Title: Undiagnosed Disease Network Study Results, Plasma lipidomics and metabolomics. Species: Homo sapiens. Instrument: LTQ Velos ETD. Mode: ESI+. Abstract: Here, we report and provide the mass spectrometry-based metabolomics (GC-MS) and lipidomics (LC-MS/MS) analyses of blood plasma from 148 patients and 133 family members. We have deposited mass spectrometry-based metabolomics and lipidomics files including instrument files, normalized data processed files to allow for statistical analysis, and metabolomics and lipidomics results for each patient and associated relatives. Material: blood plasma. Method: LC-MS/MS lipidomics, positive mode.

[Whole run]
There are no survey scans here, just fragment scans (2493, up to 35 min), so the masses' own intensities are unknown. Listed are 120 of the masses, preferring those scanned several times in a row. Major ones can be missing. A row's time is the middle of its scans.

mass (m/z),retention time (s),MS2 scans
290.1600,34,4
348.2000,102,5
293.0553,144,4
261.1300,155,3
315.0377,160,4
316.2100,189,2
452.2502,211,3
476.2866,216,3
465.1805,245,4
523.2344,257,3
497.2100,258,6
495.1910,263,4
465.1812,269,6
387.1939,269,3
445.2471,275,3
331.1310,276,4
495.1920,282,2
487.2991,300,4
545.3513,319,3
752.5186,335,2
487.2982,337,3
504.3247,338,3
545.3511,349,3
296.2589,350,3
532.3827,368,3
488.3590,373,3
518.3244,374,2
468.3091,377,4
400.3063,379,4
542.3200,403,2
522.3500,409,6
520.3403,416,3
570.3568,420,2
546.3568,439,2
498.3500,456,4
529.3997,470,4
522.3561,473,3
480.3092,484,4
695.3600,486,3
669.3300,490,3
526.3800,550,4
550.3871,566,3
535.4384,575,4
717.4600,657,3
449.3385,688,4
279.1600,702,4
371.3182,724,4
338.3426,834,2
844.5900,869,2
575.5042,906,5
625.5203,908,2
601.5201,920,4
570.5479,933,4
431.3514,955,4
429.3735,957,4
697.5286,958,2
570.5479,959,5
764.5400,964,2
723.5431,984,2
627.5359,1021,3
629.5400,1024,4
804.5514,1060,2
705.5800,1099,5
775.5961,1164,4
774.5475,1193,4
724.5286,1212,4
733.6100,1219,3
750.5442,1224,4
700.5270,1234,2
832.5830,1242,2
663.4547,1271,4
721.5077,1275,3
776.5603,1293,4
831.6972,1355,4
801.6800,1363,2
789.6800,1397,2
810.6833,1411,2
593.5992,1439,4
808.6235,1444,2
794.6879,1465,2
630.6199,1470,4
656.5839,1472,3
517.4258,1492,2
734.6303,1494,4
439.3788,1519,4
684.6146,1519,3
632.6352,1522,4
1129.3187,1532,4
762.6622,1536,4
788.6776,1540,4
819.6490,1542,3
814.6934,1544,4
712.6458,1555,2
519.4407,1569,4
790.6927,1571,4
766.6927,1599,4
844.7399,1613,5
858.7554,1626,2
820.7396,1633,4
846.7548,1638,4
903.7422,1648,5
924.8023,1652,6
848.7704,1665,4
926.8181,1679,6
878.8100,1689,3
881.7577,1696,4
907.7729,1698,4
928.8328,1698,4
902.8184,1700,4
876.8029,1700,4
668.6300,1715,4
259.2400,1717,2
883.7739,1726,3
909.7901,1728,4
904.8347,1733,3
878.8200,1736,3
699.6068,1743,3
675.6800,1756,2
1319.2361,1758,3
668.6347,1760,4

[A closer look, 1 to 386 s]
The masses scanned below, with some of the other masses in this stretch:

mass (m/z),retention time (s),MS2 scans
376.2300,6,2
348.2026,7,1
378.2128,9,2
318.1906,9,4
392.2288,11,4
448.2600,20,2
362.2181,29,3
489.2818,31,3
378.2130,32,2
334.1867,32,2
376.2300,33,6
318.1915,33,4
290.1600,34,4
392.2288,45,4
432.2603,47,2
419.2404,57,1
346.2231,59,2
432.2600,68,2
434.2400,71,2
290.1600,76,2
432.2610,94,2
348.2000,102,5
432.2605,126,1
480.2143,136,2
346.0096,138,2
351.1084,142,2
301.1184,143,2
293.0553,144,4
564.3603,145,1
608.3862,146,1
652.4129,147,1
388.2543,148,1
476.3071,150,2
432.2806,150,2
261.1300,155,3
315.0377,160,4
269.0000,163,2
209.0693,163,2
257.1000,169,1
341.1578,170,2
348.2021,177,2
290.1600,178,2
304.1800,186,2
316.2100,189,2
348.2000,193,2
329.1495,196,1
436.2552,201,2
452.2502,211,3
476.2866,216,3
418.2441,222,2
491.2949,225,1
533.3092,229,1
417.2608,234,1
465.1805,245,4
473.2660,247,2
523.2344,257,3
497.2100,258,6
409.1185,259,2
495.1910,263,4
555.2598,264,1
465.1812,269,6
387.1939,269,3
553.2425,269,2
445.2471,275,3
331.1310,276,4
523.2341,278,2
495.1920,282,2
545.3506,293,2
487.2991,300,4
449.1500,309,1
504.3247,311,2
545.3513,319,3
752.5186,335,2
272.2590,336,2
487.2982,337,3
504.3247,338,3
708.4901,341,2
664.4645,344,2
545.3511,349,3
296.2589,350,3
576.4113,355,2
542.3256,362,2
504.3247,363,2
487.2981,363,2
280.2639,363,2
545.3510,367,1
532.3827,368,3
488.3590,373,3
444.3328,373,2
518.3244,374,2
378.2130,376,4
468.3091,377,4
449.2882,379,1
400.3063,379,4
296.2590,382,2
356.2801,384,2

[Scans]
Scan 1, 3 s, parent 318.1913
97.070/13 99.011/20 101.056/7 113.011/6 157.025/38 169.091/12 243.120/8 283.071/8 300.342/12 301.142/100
Ion formula C15H28NO6+; adduct and structure open. This scan alone may not settle the call. Much of the strong signal is not assigned to this ion.

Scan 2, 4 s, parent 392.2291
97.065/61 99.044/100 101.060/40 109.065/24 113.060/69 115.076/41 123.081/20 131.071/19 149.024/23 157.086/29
Ion formula probably C18H34NO8+. Estimated probability 0.64.
Peak formulas, by exact mass: 97.065 C6H9O+ | 99.044 C5H7O2+ | 101.060 C5H9O2+ | 109.065 C7H9O+ | 113.060 C6H9O2+ | 115.076 C6H11O2+ | 123.081 C8H11O+ | 131.071 C6H11O3+ | 149.024 C8H5O3+ | 157.086 C8H13O3+

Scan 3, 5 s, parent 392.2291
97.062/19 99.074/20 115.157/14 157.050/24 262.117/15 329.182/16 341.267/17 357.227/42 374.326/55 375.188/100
Small ions: 157.050 C7H9O4+.

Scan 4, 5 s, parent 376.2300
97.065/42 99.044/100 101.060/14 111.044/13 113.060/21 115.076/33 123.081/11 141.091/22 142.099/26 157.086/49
Tentative formulas, best first: C16H35NNaO7+ 0.78. If right, neutral C16H35NO7, [M+Na]+. Assuming C16H35NNaO7+: assigned ions: 157.086 C8H13O3+, 141.091 C8H13O2+, 123.081 C8H11O+, 115.076 C6H11O2+, 113.060 C6H9O2+, 111.044 C6H7O2+, 101.060 C5H9O2+, 99.044 C5H7O2+, 97.065 C6H9O+.

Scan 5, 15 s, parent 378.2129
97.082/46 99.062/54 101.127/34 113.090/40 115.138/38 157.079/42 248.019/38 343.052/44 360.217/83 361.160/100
Not annotated.

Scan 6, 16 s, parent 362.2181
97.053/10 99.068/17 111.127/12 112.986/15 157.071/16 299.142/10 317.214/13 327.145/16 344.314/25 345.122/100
Ion formula C17H32NO7+; adduct and structure open. This scan alone may not settle the call. Much of the strong signal is not assigned to this ion.

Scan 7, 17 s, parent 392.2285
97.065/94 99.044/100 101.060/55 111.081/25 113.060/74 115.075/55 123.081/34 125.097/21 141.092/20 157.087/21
Ion formula probably C18H34NO8+. Estimated probability 0.64.
Peak formulas, by exact mass: 97.065 C6H9O+ | 99.044 C5H7O2+ | 101.060 C5H9O2+ | 111.081 C7H11O+ | 113.060 C6H9O2+ | 115.075 C6H11O2+ | 123.081 C8H11O+ | 125.097 C8H13O+ | 141.092 C8H13O2+ | 157.087 C8H13O3+

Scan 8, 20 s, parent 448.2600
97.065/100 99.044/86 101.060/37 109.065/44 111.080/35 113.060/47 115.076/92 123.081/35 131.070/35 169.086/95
Tentative formulas, best first: C27H34N3O3+ 0.70; C25H39NO4P+ 0.11. If right, neutral C27H33N3O3, [M+H]+. Assuming C27H34N3O3+: peaks explained: 169.086 C9H13O3+, 131.070 C6H11O3+, 123.081 C8H11O+, 115.076 C6H11O2+, 113.060 C6H9O2+, 111.080 C7H11O+, 109.065 C7H9O+, 101.060 C5H9O2+, 99.044 C5H7O2+, 97.065 C6H9O+.

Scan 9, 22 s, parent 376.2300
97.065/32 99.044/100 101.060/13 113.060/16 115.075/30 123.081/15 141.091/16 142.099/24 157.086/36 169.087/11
Tentative formulas, best first: C16H35NNaO7+ 0.78. If right, neutral C16H35NO7, [M+Na]+. Assuming C16H35NNaO7+: assigned ions: 169.087 C9H13O3+, 157.086 C8H13O3+, 141.091 C8H13O2+, 123.081 C8H11O+, 115.075 C6H11O2+, 113.060 C6H9O2+, 101.060 C5H9O2+, 99.044 C5H7O2+, 97.065 C6H9O+.

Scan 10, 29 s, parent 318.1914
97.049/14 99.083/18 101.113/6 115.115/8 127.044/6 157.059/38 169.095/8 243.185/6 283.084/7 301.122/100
Ion formula C15H28NO6+; adduct and structure open. This scan alone may not settle the call. Much of the strong signal is not assigned to this ion.

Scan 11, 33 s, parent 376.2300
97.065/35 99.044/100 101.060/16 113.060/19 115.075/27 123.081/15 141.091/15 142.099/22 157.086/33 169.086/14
Tentative formulas, best first: C16H35NNaO7+ 0.81. If right, neutral C16H35NO7, [M+Na]+. Assuming C16H35NNaO7+: assigned ions: 169.086 C9H13O3+, 157.086 C8H13O3+, 141.091 C8H13O2+, 123.081 C8H11O+, 115.075 C6H11O2+, 113.060 C6H9O2+, 101.060 C5H9O2+, 99.044 C5H7O2+, 97.065 C6H9O+.

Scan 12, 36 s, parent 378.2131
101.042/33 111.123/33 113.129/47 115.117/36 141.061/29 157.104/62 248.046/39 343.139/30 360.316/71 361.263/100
Ion formula probably C17H32NO8+. This scan alone may not settle the call. Much of the strong signal is not assigned to this ion.

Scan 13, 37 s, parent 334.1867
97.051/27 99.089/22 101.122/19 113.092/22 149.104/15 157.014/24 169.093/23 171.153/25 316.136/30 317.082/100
Small ions: 97.051 C3H5N4+.

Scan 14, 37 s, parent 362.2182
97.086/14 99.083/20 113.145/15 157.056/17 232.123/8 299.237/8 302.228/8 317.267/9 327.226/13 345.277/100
Ion formula C17H32NO7+; adduct and structure open. This scan alone may not settle the call. Much of the strong signal is not assigned to this ion.

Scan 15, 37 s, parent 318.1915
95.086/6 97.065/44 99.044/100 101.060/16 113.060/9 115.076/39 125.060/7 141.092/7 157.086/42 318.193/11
Ion C15H28NO6+, likely [M+NH4]+ of C15H24O6; structure open. Estimated probability 0.87.
Peak formulas, by exact mass: 95.086 C7H11+ | 97.065 C6H9O+ | 99.044 C5H7O2+ | 101.060 C5H9O2+ | 113.060 C6H9O2+ | 115.076 C6H11O2+ | 125.060 C7H9O2+ (C8H19NO4 lost) | 141.092 C8H13O2+ (C7H15NO4 lost) | 157.086 C8H13O3+ (C7H15NO3 lost) | 318.193 C15H28NO6+ (precursor)
Structure candidates for C15H24O6 [M+NH4]+, most likely first: CC=COC1C(C2COC(C)(C)O2)OC2OC(C)(C)OC21 (11%) | something else (89%)

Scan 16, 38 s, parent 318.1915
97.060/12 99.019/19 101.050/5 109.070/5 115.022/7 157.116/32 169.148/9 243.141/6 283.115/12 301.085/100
Ion formula C15H28NO6+; adduct and structure open. This scan alone may not settle the call. Much of the strong signal is not assigned to this ion.

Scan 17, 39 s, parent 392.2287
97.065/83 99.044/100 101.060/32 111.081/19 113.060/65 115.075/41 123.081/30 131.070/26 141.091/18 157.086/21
Ion formula probably C18H34NO8+. Estimated probability 0.64.
Peak formulas, by exact mass: 97.065 C6H9O+ | 99.044 C5H7O2+ | 101.060 C5H9O2+ | 111.081 C7H11O+ | 113.060 C6H9O2+ | 115.075 C6H11O2+ | 123.081 C8H11O+ | 131.070 C6H11O3+ | 141.091 C8H13O2+ | 157.086 C8H13O3+

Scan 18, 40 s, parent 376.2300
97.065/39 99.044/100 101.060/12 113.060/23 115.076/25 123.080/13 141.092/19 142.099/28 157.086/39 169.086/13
Tentative formulas, best first: C16H35NNaO7+ 0.78. If right, neutral C16H35NO7, [M+Na]+. Assuming C16H35NNaO7+: fragment formulas: 169.086 C9H13O3+, 157.086 C8H13O3+, 141.092 C8H13O2+, 123.080 C8H11O+, 115.076 C6H11O2+, 113.060 C6H9O2+, 101.060 C5H9O2+, 99.044 C5H7O2+, 97.065 C6H9O+.

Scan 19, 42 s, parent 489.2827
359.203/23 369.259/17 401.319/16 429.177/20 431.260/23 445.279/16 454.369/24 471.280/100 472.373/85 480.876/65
Ion formula probably C26H42NaO7+. Much of the strong signal is not assigned to this ion.

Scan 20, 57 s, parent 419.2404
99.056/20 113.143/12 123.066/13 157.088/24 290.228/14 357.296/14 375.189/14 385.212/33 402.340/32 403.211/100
Small ions: 99.056 C4H7N2O+.

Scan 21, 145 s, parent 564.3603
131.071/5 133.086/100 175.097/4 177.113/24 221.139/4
Best structure, with high confidence: dodecaethylene glycol, OCCOCCOCCOCCOCCOCCOCCOCCOCCOCCOCCOCCO (C24H50O13, [M+NH4]+). Estimated probability 0.92.
Peak formulas, by exact mass: 131.071 C6H11O3+ | 133.086 C6H13O3+ (*CCOCCOCCO) | 177.113 C8H17O4+ (*CCOCCOCCOCCO)
Structure candidates for C24H50O13 [M+NH4]+, most likely first: dodecaethylene glycol, OCCOCCOCCOCCOCCOCCOCCOCCOCCOCCOCCOCCO (92%) | something else (8%)

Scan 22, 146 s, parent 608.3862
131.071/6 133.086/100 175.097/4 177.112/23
Best structure, with high confidence: HO-PEG13-OH, OCCOCCOCCOCCOCCOCCOCCOCCOCCOCCOCCOCCOCCO (C26H54O14, [M+NH4]+). Estimated probability 0.93. Class: Organooxygen compounds.
Peak formulas, by exact mass: 131.071 C6H11O3+ | 133.086 C6H13O3+ (*CCOCCOCCO) | 177.112 C8H17O4+ (*CCOCCOCCOCCO)
Structure candidates for C26H54O14 [M+NH4]+, most likely first: HO-PEG13-OH, OCCOCCOCCOCCOCCOCCOCCOCCOCCOCCOCCOCCOCCO (93%) | something else (7%)

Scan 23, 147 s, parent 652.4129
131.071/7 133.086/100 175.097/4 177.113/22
Likely HO-PEG14-OH, OCCOCCOCCOCCOCCOCCOCCOCCOCCOCCOCCOCCOCCOCCO (C28H58O15, [M+NH4]+). Estimated probability 0.82.
Peak formulas, by exact mass: 131.071 C6H11O3+ | 133.086 C6H13O3+ (*CCOCCOCCO) | 175.097 C8H15O4+ | 177.113 C8H17O4+ (*CCOCCOCCOCCO)
Structure candidates for C28H58O15 [M+NH4]+, most likely first: HO-PEG14-OH, OCCOCCOCCOCCOCCOCCOCCOCCOCCOCCOCCOCCOCCOCCO (82%) | something else (18%)

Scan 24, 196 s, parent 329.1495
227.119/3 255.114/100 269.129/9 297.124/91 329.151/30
Ion C18H21N2O4+, likely [M+H]+ of C18H20N2O4; structure open. Estimated probability 0.94.
Peak formulas, by exact mass: 255.114 C15H15N2O2+ (C3H6O2 lost) | 269.129 C16H17N2O2+ (C2H4O2 lost) | 297.124 C17H17N2O3+ (CH4O lost) | 329.151 C18H21N2O4+ (precursor)
Structure candidates for C18H20N2O4 [M+H]+, most likely first: C=CC1=C(C)C(=O)NC1=Cc1[nH]c(C=O)c(CCC(=O)OC)c1C (7%) | CCC1=C2CCc3c([nH]c(C=O)c3CCC(=O)OC)C=C2NC1=O (7%) | C=CC1=C(C)C(=Cc2[nH]c(C=O)c(CCC(=O)OC)c2C)NC1=O (7%) | something else (79%)

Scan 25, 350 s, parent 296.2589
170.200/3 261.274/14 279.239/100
Ion formula probably C18H34NO2+. Much of the strong signal is not assigned to this ion.

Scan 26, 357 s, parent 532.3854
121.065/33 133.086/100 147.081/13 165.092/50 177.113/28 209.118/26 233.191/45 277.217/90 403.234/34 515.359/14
Likely CC(C)(C)CC(C)(C)c1ccc(OCCOCCOCCOCCOCCOCCOCCO)cc1 (C28H50O8, [M+NH4]+). Estimated probability 0.73.
Peak formulas, by exact mass: 121.065 C8H9O+ | 147.081 C10H11O+ | 165.092 C10H13O2+ | 209.118 C12H17O3+ | 233.191 C16H25O+ (*CCOc1ccc(C(C)(C)CC(C)(C)C)cc1) | 277.217 C18H29O2+ (*CCOCCOc1ccc(C(C)(C)CC(C)(C)C)cc1) | 403.234 C20H35O8+ (*c1ccc(OCCOCCOCCOCCOCCOCCOCCO)cc1) | 515.359 C28H51O8+ (NH3 lost)
Structure candidates for C28H50O8 [M+NH4]+, most likely first: CC(C)(C)CC(C)(C)c1ccc(OCCOCCOCCOCCOCCOCCOCCO)cc1 (73%) | something else (27%)

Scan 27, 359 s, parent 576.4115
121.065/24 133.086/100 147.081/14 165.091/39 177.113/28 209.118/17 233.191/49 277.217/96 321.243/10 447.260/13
[M+NH4]+ of C30H54O9; best candidate, uncertain: Anapoe-X-114, CC(C)(C)CC(C)(C)c1ccc(OCCOCCOCCOCCOCCOCCOCCOCCO)cc1. Estimated probability 0.61.
Peak formulas, by exact mass: 121.065 C8H9O+ | 133.086 C6H13O3+ | 147.081 C10H11O+ | 165.091 C10H13O2+ | 177.113 C8H17O4+ | 209.118 C12H17O3+ | 233.191 C16H25O+ | 277.217 C18H29O2+ | 447.260 C22H39O9+ (C8H19N lost)
Structure candidates for C30H54O9 [M+NH4]+, most likely first: Anapoe-X-114, CC(C)(C)CC(C)(C)c1ccc(OCCOCCOCCOCCOCCOCCOCCOCCO)cc1 (61%) | something else (39%)

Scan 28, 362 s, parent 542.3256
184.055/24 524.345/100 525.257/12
Ion formula probably C28H49NO7P+. This scan alone may not settle the call. Much of the strong signal is not assigned to this ion.

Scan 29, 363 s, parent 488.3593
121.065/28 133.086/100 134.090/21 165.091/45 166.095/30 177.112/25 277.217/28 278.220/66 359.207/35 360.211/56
[M+NH4]+ of C26H46O7; best candidate, uncertain: CC(C)(C)CC(C)(C)c1ccc(OCCOCCOCCOCCOCCOCCO)cc1.

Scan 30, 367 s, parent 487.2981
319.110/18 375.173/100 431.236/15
[M+H]+ of C29H43O4P; best candidate, uncertain: CC(C)(C)c1cc2c(c(C(C)(C)C)c1)OP(=O)(O)Oc1c(cc(C(C)(C)C)cc1C(C)(C)C)C2. Estimated probability 0.54. Class: Organic phosphoric acids and derivatives.
Peak formulas, by exact mass: 319.110 C17H20O4P+ (C12H24 lost) | 375.173 C21H28O4P+ (C8H16 lost) | 431.236 C25H36O4P+ (C4H8 lost)
Structure candidates for C29H43O4P [M+H]+, most likely first: CC(C)(C)c1cc2c(c(C(C)(C)C)c1)OP(=O)(O)Oc1c(cc(C(C)(C)C)cc1C(C)(C)C)C2 (54%) | CC(C)(C)c1ccc2c(C(C)(C)C)c1Cc1c(C(C)(C)C)ccc(c1C(C)(C)C)OP(=O)(O)O2 (4%) | COP1(=O)Oc2c(cc(C(C)(C)C)cc2C(C)(C)C)-c2cc(C(C)(C)C)cc(C(C)(C)C)c2O1 (4%) | CC(C)(C)c1cc2c(c(C(C)(C)C)c1)Cc1c(cc(C(C)(C)C)cc1C(C)(C)C)OP(=O)(O)O2 (4%) | something else (34%)

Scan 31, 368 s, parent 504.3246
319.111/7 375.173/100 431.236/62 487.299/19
Appears at about the same time as scan 30, and the two masses fit one molecule, C29H43O4P, as [M+H]+ there and [M+NH4]+ here. That would make the ion C29H47NO4P+.
Peak formulas, by exact mass: 319.111 C17H20O4P+ (C12H27N lost) | 375.173 C21H28O4P+ (C8H19N lost) | 431.236 C25H36O4P+ (C4H11N lost) | 487.299 C29H44O4P+ (NH3 lost)
Structure candidates for C29H43O4P [M+NH4]+, most likely first: CC(C)(C)c1cc2c(c(C(C)(C)C)c1)OP(=O)(O)Oc1c(cc(C(C)(C)C)cc1C(C)(C)C)C2 (47%) | something else (53%)

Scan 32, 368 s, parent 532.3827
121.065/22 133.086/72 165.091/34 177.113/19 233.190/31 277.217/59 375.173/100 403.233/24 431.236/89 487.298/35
Ion formula C28H54NO8+; adduct and structure open. Estimated probability 1.00.
Peak formulas, by exact mass: 121.065 C8H9O+ | 165.091 C10H13O2+ | 233.190 C16H25O+ | 277.217 C18H29O2+ | 403.233 C20H35O8+ (C8H19N lost)

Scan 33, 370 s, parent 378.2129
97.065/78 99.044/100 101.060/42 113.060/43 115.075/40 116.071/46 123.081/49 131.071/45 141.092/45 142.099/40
Ion formula probably C17H32NO8+. The call may need more than this one scan. Estimated probability 0.65.
Peak formulas, by exact mass: 97.065 C6H9O+ | 99.044 C5H7O2+ | 101.060 C5H9O2+ | 113.060 C6H9O2+ | 115.075 C6H11O2+ | 123.081 C8H11O+ | 131.071 C6H11O3+ | 141.092 C8H13O2+

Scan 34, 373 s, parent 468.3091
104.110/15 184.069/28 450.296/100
Ion formula C22H47NO7P+; adduct and structure open.

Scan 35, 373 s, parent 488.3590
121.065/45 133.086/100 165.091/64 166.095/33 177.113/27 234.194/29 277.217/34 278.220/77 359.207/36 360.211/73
[M+NH4]+ of C26H46O7; best candidate, uncertain: CC(C)(C)CC(C)(C)c1ccc(OCCOCCOCCOCCOCCOCCO)cc1. Estimated probability 0.64.
Peak formulas, by exact mass: 121.065 C8H9O+ | 165.091 C10H13O2+ | 359.207 C18H31O7+ (C8H19N lost)
Structure candidates for C26H46O7 [M+NH4]+, most likely first: CC(C)(C)CC(C)(C)c1ccc(OCCOCCOCCOCCOCCOCCO)cc1 (64%) | something else (36%)

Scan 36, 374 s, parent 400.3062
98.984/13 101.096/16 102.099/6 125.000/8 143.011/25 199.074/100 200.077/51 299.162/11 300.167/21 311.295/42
Ion formula probably C22H42NO5+. This scan alone may not settle the call.

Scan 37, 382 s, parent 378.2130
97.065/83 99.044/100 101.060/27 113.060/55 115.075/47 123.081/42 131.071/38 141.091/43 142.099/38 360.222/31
Ion formula probably C17H32NO8+. The call may need more than this one scan. Estimated probability 0.60.
Peak formulas, by exact mass: 97.065 C6H9O+ | 99.044 C5H7O2+ | 101.060 C5H9O2+ | 113.060 C6H9O2+ | 115.075 C6H11O2+ | 123.081 C8H11O+ | 131.071 C6H11O3+ | 141.091 C8H13O2+

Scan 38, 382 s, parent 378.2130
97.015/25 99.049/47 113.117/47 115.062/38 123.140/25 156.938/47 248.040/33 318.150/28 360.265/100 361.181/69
Not annotated.

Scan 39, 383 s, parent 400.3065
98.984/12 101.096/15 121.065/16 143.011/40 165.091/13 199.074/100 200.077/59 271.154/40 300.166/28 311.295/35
Ion formula C22H42NO5+; adduct and structure open.

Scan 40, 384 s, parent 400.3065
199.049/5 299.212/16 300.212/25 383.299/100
Ion formula probably C22H42NO5+. Much of the strong signal is not assigned to this ion.

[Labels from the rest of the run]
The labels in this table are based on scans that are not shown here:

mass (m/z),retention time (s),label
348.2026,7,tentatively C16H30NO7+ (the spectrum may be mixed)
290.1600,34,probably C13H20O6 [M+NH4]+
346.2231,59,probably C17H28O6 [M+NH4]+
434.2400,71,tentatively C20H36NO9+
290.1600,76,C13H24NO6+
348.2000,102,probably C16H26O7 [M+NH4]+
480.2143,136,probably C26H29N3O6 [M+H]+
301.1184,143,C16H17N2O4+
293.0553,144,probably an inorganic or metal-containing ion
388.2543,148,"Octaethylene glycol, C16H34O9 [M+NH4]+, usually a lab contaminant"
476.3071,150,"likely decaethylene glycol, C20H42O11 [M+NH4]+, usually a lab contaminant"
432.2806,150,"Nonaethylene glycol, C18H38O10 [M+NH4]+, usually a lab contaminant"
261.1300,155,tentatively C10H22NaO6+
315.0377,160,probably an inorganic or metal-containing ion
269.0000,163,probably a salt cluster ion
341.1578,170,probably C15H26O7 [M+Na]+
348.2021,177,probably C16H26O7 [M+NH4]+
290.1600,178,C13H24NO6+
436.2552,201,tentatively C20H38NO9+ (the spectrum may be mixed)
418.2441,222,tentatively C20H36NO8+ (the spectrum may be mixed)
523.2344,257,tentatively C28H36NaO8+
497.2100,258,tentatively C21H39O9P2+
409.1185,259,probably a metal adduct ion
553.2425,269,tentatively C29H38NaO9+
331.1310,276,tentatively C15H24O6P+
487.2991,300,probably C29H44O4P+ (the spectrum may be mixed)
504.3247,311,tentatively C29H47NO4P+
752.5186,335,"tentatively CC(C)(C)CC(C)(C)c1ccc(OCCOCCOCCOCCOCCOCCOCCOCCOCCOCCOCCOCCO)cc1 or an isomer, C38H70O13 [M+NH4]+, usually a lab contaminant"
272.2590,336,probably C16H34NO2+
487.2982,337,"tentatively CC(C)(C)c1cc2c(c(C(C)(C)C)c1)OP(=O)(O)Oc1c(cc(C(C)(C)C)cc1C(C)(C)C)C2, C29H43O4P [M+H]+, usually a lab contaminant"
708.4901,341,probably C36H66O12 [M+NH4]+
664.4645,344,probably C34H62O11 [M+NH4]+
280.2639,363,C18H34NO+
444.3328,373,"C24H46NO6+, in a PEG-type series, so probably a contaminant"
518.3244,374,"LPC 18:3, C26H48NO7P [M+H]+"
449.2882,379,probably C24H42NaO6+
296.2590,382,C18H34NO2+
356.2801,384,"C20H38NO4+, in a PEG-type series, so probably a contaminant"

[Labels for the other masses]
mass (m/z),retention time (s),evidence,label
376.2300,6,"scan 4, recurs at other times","unknown (perhaps background, or a peak's tail)"
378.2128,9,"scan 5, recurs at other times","unknown (perhaps background, or a peak's tail)"
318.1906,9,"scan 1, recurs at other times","probably C15H28NO6+ (the spectrum may be mixed) (perhaps background, or a peak's tail)"
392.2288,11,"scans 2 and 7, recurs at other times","tentatively C18H34NO8+ (perhaps background, or a peak's tail)"
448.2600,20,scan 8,unknown
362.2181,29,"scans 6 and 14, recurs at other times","probably C17H32NO7+ (the spectrum may be mixed) (perhaps background, or a peak's tail)"
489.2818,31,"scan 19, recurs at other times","tentatively C26H42NaO7+ (the spectrum may be mixed) (perhaps background, or a peak's tail)"
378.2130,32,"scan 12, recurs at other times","tentatively C17H32NO8+ (the spectrum may be mixed) (perhaps background, or a peak's tail)"
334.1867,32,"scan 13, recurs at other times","unknown (perhaps background, or a peak's tail)"
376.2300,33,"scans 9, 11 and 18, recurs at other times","unknown (perhaps background, or a peak's tail)"
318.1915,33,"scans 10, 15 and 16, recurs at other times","probably C15H24O6 [M+NH4]+ (perhaps background, or a peak's tail)"
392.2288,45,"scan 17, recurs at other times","tentatively C18H34NO8+ (perhaps background, or a peak's tail)"
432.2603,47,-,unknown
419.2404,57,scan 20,unknown
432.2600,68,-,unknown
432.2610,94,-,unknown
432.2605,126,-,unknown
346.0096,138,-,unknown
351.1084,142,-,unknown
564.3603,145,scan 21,"dodecaethylene glycol, C24H50O13 [M+NH4]+, usually a lab contaminant"
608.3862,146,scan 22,"HO-PEG13-OH, C26H54O14 [M+NH4]+, usually a lab contaminant"
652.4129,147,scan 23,"likely HO-PEG14-OH, C28H58O15 [M+NH4]+, usually a lab contaminant"
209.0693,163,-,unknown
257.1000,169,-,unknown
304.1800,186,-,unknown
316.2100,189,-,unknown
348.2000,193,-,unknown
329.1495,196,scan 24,probably C18H20N2O4 [M+H]+
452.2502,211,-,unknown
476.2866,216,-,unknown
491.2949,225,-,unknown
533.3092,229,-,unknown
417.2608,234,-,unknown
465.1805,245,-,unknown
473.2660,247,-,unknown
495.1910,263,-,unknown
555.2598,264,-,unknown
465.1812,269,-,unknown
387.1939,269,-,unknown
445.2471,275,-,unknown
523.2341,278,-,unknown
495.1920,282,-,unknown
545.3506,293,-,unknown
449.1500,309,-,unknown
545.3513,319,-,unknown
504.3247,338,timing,"probably [M+NH4]+ of the molecule that gives 487.2982 (C29H43O4P), usually a lab contaminant"
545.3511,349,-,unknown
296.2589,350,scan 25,tentatively C18H34NO2+ (the spectrum may be mixed)
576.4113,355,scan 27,"tentatively Anapoe-X-114, C30H54O9 [M+NH4]+, usually a lab contaminant"
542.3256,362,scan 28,tentatively C28H49NO7P+ (the spectrum may be mixed)
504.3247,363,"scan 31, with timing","probably [M+NH4]+ of the molecule that gives 487.2981 (C29H43O4P), usually a lab contaminant"
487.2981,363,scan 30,"tentatively CC(C)(C)c1cc2c(c(C(C)(C)C)c1)OP(=O)(O)Oc1c(cc(C(C)(C)C)cc1C(C)(C)C)C2, C29H43O4P [M+H]+, usually a lab contaminant"
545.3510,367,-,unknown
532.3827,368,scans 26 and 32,"likely CC(C)(C)CC(C)(C)c1ccc(OCCOCCOCCOCCOCCOCCOCCO)cc1, C28H50O8 [M+NH4]+, usually a lab contaminant"
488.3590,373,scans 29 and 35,"tentatively CC(C)(C)CC(C)(C)c1ccc(OCCOCCOCCOCCOCCOCCO)cc1, C26H46O7 [M+NH4]+, usually a lab contaminant"
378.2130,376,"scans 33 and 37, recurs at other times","tentatively C17H32NO8+ (perhaps background, or a peak's tail)"
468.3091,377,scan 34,probably C22H47NO7P+
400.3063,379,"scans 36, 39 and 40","tentatively C22H42NO5+, in a PEG-type series, so probably a contaminant"

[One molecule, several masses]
- At 337 s, 2 masses probably come from one molecule, tentatively CC(C)(C)c1cc2c(c(C(C)(C)C)c1)OP(=O)(O)Oc1c(cc(C(C)(C)C)cc1C(C)(C)C)C2 (C29H43O4P), usually a lab contaminant: 487.2982 [M+H]+ and 504.3247 [M+NH4]+.
- At 363 s, 2 masses probably come from one molecule, tentatively CC(C)(C)c1cc2c(c(C(C)(C)C)c1)OP(=O)(O)Oc1c(cc(C(C)(C)C)cc1C(C)(C)C)C2 (C29H43O4P), usually a lab contaminant: 487.2981 [M+H]+ and 504.3247 [M+NH4]+.